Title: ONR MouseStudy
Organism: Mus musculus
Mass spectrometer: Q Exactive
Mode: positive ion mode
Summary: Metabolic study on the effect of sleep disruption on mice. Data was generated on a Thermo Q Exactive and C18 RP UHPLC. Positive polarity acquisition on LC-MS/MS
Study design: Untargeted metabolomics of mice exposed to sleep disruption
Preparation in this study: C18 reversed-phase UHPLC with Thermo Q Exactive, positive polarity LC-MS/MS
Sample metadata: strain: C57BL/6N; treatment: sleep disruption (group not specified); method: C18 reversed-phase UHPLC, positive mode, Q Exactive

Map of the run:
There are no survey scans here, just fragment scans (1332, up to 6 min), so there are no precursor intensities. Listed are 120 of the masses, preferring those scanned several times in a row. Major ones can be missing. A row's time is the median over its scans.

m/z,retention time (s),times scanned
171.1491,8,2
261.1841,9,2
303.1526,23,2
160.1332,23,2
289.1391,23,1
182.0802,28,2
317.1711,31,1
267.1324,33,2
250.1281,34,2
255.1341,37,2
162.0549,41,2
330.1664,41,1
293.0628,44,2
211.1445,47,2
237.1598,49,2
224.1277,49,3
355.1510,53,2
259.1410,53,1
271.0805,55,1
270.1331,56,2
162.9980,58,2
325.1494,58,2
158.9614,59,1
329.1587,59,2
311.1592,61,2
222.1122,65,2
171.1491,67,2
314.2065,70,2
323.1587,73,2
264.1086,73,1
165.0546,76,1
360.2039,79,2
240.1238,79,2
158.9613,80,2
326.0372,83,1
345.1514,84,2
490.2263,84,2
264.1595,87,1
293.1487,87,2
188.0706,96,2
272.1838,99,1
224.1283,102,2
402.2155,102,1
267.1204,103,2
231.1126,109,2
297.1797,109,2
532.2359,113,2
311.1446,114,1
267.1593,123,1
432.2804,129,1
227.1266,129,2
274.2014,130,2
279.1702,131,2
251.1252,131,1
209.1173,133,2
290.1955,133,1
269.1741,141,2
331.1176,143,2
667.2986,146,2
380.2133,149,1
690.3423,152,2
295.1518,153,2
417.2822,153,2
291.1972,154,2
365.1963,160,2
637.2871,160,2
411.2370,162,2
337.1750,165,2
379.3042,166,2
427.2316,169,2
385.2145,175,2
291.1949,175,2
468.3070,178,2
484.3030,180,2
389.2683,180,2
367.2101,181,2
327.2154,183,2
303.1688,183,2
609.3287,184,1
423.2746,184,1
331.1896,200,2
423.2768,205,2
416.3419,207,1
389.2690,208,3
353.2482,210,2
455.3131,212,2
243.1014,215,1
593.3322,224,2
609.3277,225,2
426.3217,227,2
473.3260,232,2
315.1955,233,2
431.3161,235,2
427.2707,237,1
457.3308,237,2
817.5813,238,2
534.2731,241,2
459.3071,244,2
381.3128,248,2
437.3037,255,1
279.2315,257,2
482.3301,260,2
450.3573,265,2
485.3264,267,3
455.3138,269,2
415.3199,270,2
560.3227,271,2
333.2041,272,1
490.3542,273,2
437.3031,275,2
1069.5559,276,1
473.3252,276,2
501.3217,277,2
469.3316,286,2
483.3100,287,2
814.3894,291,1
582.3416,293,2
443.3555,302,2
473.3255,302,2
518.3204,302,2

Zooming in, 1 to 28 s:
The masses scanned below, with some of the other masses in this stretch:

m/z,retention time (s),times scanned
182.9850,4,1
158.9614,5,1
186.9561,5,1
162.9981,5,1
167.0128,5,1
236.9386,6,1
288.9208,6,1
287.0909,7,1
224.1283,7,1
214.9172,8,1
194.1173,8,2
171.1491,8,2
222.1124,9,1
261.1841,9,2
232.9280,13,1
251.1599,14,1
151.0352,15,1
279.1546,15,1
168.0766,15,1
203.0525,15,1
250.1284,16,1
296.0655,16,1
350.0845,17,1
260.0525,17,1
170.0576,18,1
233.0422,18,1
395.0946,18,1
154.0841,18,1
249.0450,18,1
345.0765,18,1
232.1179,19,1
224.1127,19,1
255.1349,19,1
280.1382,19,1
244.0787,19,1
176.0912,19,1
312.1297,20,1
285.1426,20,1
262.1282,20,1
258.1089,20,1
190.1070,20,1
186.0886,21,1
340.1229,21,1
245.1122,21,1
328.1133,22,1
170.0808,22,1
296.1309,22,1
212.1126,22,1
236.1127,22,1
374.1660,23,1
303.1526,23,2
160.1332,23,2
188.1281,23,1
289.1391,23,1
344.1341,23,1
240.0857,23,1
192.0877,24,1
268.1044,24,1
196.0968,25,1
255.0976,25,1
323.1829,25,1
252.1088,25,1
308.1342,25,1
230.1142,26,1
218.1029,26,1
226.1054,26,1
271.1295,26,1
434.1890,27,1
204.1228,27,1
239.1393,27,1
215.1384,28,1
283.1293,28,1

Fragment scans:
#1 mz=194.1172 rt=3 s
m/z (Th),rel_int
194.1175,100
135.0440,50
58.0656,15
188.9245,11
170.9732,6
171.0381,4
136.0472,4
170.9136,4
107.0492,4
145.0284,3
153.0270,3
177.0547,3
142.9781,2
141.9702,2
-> Neutral losses: C3H9N to 135.0440. Assigned product ions: 135.0440 C8H7O2+, 58.0656 C3H8N+. Tentatively (4-carboxyphenyl)methyl-trimethylazanium, C[N+](C)(C)Cc1ccc(C(=O)O)cc1 (C11H16NO2, [M]+).
Structure candidates for C11H16NO2 [M]+, most likely first:
  (4-carboxyphenyl)methyl-trimethylazanium, C[N+](C)(C)Cc1ccc(C(=O)O)cc1: 0.64
  (3-carboxyphenyl)methyl-trimethylazanium, C[N+](C)(C)Cc1cccc(C(=O)O)c1: 0.03
  not listed: 0.33

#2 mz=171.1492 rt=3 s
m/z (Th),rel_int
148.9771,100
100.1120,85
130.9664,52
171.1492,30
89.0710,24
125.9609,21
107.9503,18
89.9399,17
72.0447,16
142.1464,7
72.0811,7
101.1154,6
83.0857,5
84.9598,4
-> Fragments: 100.1120 C6H14N+, 89.0710 C3H9N2O+, 72.0447 C3H6NO+. Likely formula C9H18N2O ([M+H]+, ion C9H19N2O+). Some main peaks are unassigned, so the spectrum may be mixed.

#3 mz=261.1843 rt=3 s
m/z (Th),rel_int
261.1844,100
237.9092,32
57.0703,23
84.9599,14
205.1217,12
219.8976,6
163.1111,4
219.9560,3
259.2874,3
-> Neutral losses: C4H8 to 205.1217. Tentative composition C17H25O2+. This scan alone may not settle the call.

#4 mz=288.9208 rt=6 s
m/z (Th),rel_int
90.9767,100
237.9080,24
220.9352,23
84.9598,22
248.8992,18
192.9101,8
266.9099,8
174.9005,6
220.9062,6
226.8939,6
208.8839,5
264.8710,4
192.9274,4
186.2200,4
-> Reads as inorganic or metal-containing ion.

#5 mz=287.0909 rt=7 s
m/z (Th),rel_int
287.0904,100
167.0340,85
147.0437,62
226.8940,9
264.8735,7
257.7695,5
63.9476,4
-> Likely Sakuranetin, COc1cc(O)c2c(c1)OC(c1ccc(O)cc1)CC2=O (C16H14O5, [M+H]+). Class: Flavonoids.
Structure candidates for C16H14O5 [M+H]+, most likely first:
  Sakuranetin, COc1cc(O)c2c(c1)OC(c1ccc(O)cc1)CC2=O: 0.72
  not listed: 0.28

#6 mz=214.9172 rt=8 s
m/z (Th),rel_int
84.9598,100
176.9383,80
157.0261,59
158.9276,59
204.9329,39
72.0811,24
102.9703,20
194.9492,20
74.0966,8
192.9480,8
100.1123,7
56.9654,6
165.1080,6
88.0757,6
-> Reads as inorganic or metal-containing ion.

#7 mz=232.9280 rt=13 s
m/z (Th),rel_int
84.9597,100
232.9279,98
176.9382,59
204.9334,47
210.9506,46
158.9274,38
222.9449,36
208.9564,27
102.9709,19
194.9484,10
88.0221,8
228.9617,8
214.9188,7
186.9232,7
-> Reads as inorganic or metal-containing ion.

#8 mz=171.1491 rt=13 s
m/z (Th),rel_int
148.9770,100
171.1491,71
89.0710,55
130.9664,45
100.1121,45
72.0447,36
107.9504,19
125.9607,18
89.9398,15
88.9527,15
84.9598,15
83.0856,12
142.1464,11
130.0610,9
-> Peaks explained: 100.1121 C6H14N+, 89.0710 C3H9N2O+, 72.0447 C3H6NO+. Likely formula C9H18N2O ([M+H]+, ion C9H19N2O+).

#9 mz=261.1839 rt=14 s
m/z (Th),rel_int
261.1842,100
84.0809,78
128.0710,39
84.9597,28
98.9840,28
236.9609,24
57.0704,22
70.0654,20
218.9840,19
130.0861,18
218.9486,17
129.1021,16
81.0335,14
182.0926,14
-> Low-mass fragments fit 84.0809 C5H10N+, 70.0654 C4H8N+, 57.0704 C4H9+. Often a marker: 84.0809 (lysine or pipecolate immonium), 70.0654 (proline immonium); isomers are possible. Formula: undetermined. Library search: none.

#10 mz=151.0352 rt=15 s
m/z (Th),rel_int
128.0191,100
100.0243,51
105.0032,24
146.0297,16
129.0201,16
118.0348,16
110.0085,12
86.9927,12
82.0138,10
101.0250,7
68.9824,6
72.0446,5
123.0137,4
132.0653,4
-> Likely magnesium adduct ion: MgC5H7N2O2+.

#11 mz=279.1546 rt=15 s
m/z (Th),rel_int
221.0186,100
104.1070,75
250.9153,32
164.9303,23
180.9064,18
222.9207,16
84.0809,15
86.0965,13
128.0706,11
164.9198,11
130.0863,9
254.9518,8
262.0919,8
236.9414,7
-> Ion formula C11H23N2O6+; adduct and structure open. This scan alone may not settle the call. Some main peaks are unassigned, so the spectrum may be mixed.

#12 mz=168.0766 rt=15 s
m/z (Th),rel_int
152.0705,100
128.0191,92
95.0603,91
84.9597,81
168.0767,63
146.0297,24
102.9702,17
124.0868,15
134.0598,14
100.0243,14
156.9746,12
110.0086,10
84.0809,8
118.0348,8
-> Neutral losses: CO2 to 124.0868. Assigned ions: 124.0868 C6H10N3+, 95.0603 C5H7N2+, 84.0809 C5H10N+. Ion formula C7H10N3O2+; adduct and structure open. Some main peaks are unassigned, so the spectrum may be mixed.

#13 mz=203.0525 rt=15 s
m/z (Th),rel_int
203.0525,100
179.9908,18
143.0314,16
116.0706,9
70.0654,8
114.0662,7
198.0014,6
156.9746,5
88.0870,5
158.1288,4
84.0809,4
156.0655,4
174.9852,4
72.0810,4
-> Neutral losses: C2H4O2 to 143.0314. Formula: undetermined. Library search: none.

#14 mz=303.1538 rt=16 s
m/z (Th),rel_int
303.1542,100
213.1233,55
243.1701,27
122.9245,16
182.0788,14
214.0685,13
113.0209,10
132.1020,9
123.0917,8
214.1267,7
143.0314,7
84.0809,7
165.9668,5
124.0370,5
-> Neutral losses: C6H12O6 to 123.0917. Low-mass fragments fit 123.0917 C7H11N2+, 84.0809 C5H10N+. Formula: undetermined. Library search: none.

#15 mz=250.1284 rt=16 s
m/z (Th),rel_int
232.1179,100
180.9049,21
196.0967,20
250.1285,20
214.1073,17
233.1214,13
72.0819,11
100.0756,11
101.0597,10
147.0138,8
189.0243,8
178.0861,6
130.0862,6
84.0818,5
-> Neutral losses: H2O to 232.1179, 2 H2O to 214.1073, 3 H2O to 196.0967. Peaks explained: 232.1179 C10H18NO5+, 214.1073 C10H16NO4+, 196.0967 C10H14NO3+. Likely formula C10H19NO6 ([M+H]+, ion C10H20NO6+).
Structure candidates for C10H19NO6 [M+H]+, most likely first:
  CC(C)C(NCC1(O)OCC(O)C1O)C(=O)O (in silico): 0.12
  CC(C)C(NCC(=O)C(O)C(O)CO)C(=O)O: 0.08
  not listed: 0.80

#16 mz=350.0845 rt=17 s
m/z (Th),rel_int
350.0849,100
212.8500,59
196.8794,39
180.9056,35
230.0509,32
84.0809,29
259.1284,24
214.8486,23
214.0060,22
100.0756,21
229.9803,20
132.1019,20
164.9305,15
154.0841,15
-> Tentative composition C11H21KNO9+. This ion alone may not settle the call.

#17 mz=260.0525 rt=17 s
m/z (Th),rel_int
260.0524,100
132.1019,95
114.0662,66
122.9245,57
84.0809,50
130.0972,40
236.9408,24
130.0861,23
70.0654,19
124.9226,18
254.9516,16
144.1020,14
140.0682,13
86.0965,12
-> Tentative composition C6H15NO8P+. This scan alone may not settle the call.

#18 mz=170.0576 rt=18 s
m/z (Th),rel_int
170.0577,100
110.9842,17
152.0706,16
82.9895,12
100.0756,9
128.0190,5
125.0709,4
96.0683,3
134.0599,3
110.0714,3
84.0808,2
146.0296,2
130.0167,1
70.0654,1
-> Neutral losses: C3H9N to 110.9842. Tentative composition C4H13NO4P+. The call may need more than this one scan.

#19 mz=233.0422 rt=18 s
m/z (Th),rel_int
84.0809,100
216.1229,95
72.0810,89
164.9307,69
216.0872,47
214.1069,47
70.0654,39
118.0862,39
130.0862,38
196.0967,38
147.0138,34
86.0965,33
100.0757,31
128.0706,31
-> Low-mass fragments fit 84.0809 C5H10N+, 72.0810 C4H10N+, 70.0654 C4H8N+. Often a marker: 84.0809 (lysine or pipecolate immonium), 70.0654 (proline immonium); isomers are possible. Formula: undetermined. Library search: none.

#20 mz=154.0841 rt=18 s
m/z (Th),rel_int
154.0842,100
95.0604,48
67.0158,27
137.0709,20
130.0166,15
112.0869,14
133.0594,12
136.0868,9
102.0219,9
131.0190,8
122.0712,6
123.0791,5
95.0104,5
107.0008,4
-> Tentative composition C6H13NNaO2+. The call may need more than this one scan.

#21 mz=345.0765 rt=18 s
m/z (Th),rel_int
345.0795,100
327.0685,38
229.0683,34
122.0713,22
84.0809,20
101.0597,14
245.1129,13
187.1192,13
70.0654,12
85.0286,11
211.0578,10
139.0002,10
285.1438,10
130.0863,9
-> Tentatively O=C1NCC2(CCN(CC(O)c3ccc(Cl)c(Cl)c3)CC2)O1 (C15H18Cl2N2O3, [M+H]+).
Structure candidates for C15H18Cl2N2O3 [M+H]+, most likely first:
  O=C1NCC2(CCN(CC(O)c3ccc(Cl)c(Cl)c3)CC2)O1: 0.50
  not listed: 0.50

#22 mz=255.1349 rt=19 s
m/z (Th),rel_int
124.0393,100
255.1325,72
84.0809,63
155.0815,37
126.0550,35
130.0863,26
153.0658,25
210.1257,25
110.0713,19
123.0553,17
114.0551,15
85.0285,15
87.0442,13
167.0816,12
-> Tentative composition C12H19N2O4+. This scan alone may not settle the call.

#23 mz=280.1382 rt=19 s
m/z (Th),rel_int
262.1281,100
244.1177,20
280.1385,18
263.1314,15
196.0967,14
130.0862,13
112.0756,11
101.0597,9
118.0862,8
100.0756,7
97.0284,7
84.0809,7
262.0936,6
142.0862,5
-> Assigned ions: 262.1281 C11H20NO6+, 244.1177 C11H18NO5+, 196.0967 C10H14NO3+. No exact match. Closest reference: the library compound, CC(CO)NC(C=O)C(O)C(O)C(O)CO ([M+H]+ 238.1285), shifted by +42.0106 (+C2H2O). Ion C11H22NO7+, neutral C11H21NO7. The formula is firmer than the structure.

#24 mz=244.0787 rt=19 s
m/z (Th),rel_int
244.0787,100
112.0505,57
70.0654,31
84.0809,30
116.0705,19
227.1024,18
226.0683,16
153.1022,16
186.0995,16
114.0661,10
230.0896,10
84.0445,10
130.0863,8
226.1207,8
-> Neutral losses: H2O to 226.0683. Likely formula C8H15NO6 ([M+Na]+, ion C8H15NNaO6+). This scan alone may not settle the call.
Structure candidates for C8H15NO6 [M+Na]+, most likely first:
  N-acetylglucosamine, CC(=O)NC1C(O)OC(CO)C(O)C1O: 0.43
  N-Acetyl-D-Mannosamine, CC(=O)NC(C=O)C(O)C(O)C(O)CO: 0.07
  CN(C=O)C1C(O)OC(CO)C(O)C1O: 0.06
  not listed: 0.44

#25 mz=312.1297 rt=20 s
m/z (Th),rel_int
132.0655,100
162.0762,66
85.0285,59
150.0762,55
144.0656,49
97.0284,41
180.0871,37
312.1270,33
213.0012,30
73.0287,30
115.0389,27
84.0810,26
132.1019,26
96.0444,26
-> Assigned product ions: 162.0762 C6H12NO4+, 150.0762 C5H12NO4+, 144.0656 C6H10NO3+, 132.0655 C5H10NO3+, 97.0284 C5H5O2+, 85.0285 C4H5O2+. Likely formula C11H21NO9 ([M+H]+, ion C11H22NO9+). Class: Organooxygen compounds.
Structure candidates for C11H21NO9 [M+H]+, most likely first:
  OCC1OC(O)C(NC2OCC(O)C(O)C2O)C(O)C1O (in silico): 0.06
  OCC1OC(NC2OCC(O)C(O)C2O)C(O)C(O)C1O (in silico): 0.04
  not listed: 0.90

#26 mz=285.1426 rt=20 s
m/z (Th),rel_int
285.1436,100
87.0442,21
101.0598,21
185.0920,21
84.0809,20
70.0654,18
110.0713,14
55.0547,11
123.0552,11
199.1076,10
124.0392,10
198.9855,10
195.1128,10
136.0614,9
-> Tentative composition C13H21N2O5+. This scan alone may not settle the call.

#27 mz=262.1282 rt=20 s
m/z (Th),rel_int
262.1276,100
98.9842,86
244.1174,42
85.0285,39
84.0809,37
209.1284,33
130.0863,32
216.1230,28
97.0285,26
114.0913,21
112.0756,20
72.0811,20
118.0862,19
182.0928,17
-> Elutes with scan 23, and the two masses fit one molecule, C11H21NO7, as [M+H]+ there and [M+H-H2O]+ here. So this ion is probably C11H20NO6+.

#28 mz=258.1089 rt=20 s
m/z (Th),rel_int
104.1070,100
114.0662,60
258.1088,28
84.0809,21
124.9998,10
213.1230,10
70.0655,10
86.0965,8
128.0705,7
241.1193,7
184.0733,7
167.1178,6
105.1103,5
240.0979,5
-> Fragment formulas: 128.0705 C6H10NO2+, 124.9998 C2H6O4P+, 104.1070 C5H14NO+, 86.0965 C5H12N+, 84.0809 C5H10N+, 70.0655 C4H8N+. Tentative composition C8H21NO6P+.

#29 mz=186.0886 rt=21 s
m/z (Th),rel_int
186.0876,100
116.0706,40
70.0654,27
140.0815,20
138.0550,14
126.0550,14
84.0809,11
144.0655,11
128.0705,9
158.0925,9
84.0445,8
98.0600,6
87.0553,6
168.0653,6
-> Fragment formulas: 140.0815 C6H10N3O+, 126.0550 C6H8NO2+, 116.0706 C5H10NO2+, 70.0654 C4H8N+. Likely formula C7H11N3O3 ([M+H]+, ion C7H12N3O3+).

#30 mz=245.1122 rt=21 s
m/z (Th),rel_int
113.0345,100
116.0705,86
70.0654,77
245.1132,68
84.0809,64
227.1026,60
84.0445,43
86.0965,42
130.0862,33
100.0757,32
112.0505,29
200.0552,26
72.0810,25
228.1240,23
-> Peaks explained: 116.0705 C5H10NO2+, 113.0345 C4H5N2O2+, 84.0809 C5H10N+, 70.0654 C4H8N+. Likely formula C10H16N2O5 ([M+H]+, ion C10H17N2O5+). Class: Carboxylic acids and derivatives.
Structure candidates for C10H16N2O5 [M+H]+, most likely first:
  Glu-Pro, NC(CCC(=O)O)C(=O)N1CCCC1C(=O)O: 0.33
  gamma-Glutamylproline, NC(CCC(=O)N1CCCC1C(=O)O)C(=O)O: 0.03
  not listed: 0.64

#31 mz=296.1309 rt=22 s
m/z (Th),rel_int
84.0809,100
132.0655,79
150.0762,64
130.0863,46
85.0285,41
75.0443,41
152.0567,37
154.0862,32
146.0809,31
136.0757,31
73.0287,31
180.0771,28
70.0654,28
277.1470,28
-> Low-mass fragments fit 146.0809 C6H12NO3+, 132.0655 C5H10NO3+, 85.0285 C4H5O2+, 84.0809 C5H10N+, 75.0443 C3H7O2+. Often a marker: 84.0809 (lysine or pipecolate immonium); isomers are possible. Formula: undetermined. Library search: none.

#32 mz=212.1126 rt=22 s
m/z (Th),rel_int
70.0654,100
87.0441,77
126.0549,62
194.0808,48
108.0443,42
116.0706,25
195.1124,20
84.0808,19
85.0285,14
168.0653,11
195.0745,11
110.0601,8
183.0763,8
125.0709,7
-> Fragment formulas: 87.0441 C4H7O2+, 85.0285 C4H5O2+. Ion formula C7H18NO6+; adduct and structure open.

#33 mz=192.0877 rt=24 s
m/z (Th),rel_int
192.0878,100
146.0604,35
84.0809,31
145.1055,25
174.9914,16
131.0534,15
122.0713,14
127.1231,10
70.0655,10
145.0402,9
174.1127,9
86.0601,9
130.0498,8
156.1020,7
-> Tentative composition C7H14NO5+. This scan alone may not settle the call.

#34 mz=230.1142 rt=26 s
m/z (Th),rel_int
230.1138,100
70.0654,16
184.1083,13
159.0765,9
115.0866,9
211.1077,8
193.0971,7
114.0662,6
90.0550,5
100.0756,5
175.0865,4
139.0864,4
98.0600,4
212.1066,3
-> Ion formula C9H16N3O4+; adduct and structure open.

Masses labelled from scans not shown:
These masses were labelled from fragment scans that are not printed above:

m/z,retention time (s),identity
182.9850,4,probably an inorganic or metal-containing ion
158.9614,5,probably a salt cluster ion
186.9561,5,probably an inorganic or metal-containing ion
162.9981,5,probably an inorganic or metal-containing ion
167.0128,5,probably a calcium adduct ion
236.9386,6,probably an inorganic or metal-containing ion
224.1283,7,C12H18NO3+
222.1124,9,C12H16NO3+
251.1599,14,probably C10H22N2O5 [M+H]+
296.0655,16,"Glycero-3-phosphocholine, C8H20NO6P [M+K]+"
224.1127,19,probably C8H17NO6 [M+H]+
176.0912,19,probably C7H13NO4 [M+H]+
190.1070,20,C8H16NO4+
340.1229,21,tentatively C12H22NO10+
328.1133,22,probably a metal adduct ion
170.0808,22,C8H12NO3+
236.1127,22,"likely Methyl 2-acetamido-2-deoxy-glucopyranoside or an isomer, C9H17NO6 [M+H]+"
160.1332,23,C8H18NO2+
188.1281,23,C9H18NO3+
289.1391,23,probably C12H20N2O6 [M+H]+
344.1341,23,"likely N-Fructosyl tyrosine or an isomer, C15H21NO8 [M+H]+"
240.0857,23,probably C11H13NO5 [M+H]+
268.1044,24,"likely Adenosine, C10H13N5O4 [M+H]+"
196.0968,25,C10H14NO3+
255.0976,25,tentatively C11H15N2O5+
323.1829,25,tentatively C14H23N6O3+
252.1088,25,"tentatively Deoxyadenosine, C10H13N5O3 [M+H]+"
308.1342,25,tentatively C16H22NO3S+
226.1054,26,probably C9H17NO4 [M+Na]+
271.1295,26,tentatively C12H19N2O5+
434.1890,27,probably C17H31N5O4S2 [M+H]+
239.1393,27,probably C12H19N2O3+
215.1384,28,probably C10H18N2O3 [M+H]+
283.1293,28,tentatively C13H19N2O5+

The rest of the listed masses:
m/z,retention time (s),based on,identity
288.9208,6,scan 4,probably an inorganic or metal-containing ion
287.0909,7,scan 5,"likely Sakuranetin, C16H14O5 [M+H]+"
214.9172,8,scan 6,probably an inorganic or metal-containing ion
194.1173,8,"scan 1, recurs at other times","tentatively (4-carboxyphenyl)methyl-trimethylazanium, C11H16NO2 [M]+, usually a lab contaminant (perhaps background, or a peak's tail)"
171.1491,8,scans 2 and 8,probably C9H18N2O [M+H]+ (the spectrum may be mixed)
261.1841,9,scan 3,tentatively C17H25O2+
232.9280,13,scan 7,probably an inorganic or metal-containing ion
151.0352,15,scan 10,probably a magnesium adduct ion
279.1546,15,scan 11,probably C11H23N2O6+ (the spectrum may be mixed)
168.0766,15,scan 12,probably C7H10N3O2+ (the spectrum may be mixed)
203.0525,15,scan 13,unknown
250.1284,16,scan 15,probably C10H19NO6 [M+H]+
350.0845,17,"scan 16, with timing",probably [M+K]+ of the molecule that gives 312.1297 (C11H21NO9)
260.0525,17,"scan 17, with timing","tentatively C6H15NO8P+, though it may just be [M+K]+ of the molecule that gives 244.0787 (C8H15NO6)"
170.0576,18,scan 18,tentatively C4H13NO4P+
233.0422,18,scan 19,unknown
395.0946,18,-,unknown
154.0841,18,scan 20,tentatively C6H13NNaO2+
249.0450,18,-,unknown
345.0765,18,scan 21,"tentatively O=C1NCC2(CCN(CC(O)c3ccc(Cl)c(Cl)c3)CC2)O1, C15H18Cl2N2O3 [M+H]+"
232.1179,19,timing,probably [M+H-H2O]+ of the molecule that gives 250.1284 (C10H19NO6)
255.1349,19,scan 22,tentatively C12H19N2O4+
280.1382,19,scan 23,probably C11H21NO7 [M+H]+
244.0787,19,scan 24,probably C8H15NO6 [M+Na]+
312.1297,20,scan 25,probably C11H21NO9 [M+H]+
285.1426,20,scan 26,tentatively C13H21N2O5+
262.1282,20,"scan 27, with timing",probably [M+H-H2O]+ of the molecule that gives 280.1382 (C11H21NO7)
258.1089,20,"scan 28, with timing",probably [M+H]+ of the molecule that gives 296.0655 (Glycero-3-phosphocholine)
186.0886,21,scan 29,probably C7H11N3O3 [M+H]+
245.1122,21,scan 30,probably C10H16N2O5 [M+H]+
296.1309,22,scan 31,unknown
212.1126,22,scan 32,C7H18NO6+
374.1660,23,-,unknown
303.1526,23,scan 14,unknown
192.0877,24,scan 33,tentatively C7H14NO5+
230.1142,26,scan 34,C9H16N3O4+
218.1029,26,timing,probably [M+H-H2O]+ of the molecule that gives 236.1127 (likely Methyl 2-acetamido-2-deoxy-glucopyranoside or an isomer)
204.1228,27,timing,probably [M+H]+ of the molecule that gives 226.1054 (C9H17NO4)

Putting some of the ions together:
- At 16 s, 2 masses probably come from one molecule, C10H19NO6: 250.1284 [M+H]+ and 232.1179 [M+H-H2O]+.
- At 16 s, 2 masses probably come from one molecule, Glycero-3-phosphocholine (C8H20NO6P): 296.0655 [M+K]+ and 258.1089 [M+H]+.
- At 19 s, 2 masses probably come from one molecule, C11H21NO7: 280.1382 [M+H]+ and 262.1282 [M+H-H2O]+.
- At 20 s, 2 masses probably come from one molecule, C11H21NO9: 312.1297 [M+H]+ and 350.0845 [M+K]+.
- At 22 s, 2 masses probably come from one molecule, likely Methyl 2-acetamido-2-deoxy-glucopyranoside or an isomer (C9H17NO6): 236.1127 [M+H]+ and 218.1029 [M+H-H2O]+.
- At 26 s, 2 masses probably come from one molecule, C9H17NO4: 226.1054 [M+Na]+ and 204.1228 [M+H]+.